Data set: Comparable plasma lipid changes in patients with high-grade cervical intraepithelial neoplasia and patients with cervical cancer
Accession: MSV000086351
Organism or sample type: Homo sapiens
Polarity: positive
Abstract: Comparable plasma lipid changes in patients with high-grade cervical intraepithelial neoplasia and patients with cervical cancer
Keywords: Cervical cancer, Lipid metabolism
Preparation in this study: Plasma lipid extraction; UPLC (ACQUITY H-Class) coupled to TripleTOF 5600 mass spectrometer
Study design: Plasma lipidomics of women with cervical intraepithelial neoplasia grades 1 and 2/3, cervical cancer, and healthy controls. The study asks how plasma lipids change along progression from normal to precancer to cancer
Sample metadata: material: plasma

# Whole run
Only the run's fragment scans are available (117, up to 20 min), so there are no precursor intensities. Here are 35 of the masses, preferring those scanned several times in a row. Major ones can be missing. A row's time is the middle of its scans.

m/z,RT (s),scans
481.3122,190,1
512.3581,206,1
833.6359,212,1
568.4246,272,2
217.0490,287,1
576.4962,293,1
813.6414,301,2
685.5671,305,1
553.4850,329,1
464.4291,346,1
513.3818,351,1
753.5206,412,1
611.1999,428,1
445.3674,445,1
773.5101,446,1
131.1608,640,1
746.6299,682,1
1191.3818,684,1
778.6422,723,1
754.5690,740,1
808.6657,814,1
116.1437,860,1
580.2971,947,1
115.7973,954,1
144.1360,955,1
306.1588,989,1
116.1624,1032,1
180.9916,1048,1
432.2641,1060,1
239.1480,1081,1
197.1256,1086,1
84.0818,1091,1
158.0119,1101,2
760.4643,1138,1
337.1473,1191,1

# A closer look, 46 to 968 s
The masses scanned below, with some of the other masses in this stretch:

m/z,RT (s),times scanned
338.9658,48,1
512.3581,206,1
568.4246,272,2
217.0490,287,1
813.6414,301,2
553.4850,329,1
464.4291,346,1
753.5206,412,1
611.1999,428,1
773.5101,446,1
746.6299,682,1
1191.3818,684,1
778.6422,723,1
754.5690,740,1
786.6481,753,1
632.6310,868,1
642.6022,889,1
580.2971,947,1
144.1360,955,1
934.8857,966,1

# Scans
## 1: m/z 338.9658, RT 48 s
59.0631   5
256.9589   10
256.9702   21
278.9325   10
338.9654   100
Likely inorganic or metal-containing ion.

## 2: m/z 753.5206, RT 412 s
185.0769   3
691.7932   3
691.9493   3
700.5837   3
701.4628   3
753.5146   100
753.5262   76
Ion formula probably C42H75NO8P+. The selected precursor is its M+1 isotope peak.

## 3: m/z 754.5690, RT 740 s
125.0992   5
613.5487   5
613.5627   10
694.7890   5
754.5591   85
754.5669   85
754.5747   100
Ion formula probably C41H82NNaO7P+. This ion alone may not settle the call.

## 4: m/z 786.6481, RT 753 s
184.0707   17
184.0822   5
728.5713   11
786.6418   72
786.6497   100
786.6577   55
Ion formula probably C44H89N3O6P+.
Peak assignments: 184.0707 C7H10N3O3+ | 728.5713 C40H79N3O6P+ | 786.6418 precursor | 786.6497 precursor | 786.6577 precursor

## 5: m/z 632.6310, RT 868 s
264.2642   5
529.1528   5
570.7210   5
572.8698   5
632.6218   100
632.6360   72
Ion formula probably C42H82NO2+.

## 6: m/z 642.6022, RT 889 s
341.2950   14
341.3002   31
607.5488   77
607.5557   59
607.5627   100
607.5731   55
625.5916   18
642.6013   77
The ion is C39H80NO5+.

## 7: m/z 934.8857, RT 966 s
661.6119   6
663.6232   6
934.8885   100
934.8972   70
Ion C59H116NO6+, likely [M+NH4]+ of C59H112O6; structure open. Likely class: Glycerolipids.
Peak assignments: 661.6119 C43H81O4+ | 663.6232 C43H83O4+ | 934.8885 precursor

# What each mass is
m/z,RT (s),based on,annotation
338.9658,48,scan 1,probably an inorganic or metal-containing ion
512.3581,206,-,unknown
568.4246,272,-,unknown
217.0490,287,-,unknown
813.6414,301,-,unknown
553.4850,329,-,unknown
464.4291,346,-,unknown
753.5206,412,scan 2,perhaps an isotope peak of C42H75NO8P+
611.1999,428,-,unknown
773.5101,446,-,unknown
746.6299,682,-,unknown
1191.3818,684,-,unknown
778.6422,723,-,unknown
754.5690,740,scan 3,tentatively C41H82NNaO7P+
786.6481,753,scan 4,tentatively C44H89N3O6P+
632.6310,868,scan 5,tentatively C42H82NO2+
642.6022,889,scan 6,probably C39H80NO5+
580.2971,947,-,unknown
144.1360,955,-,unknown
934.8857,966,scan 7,probably C59H112O6 [M+NH4]+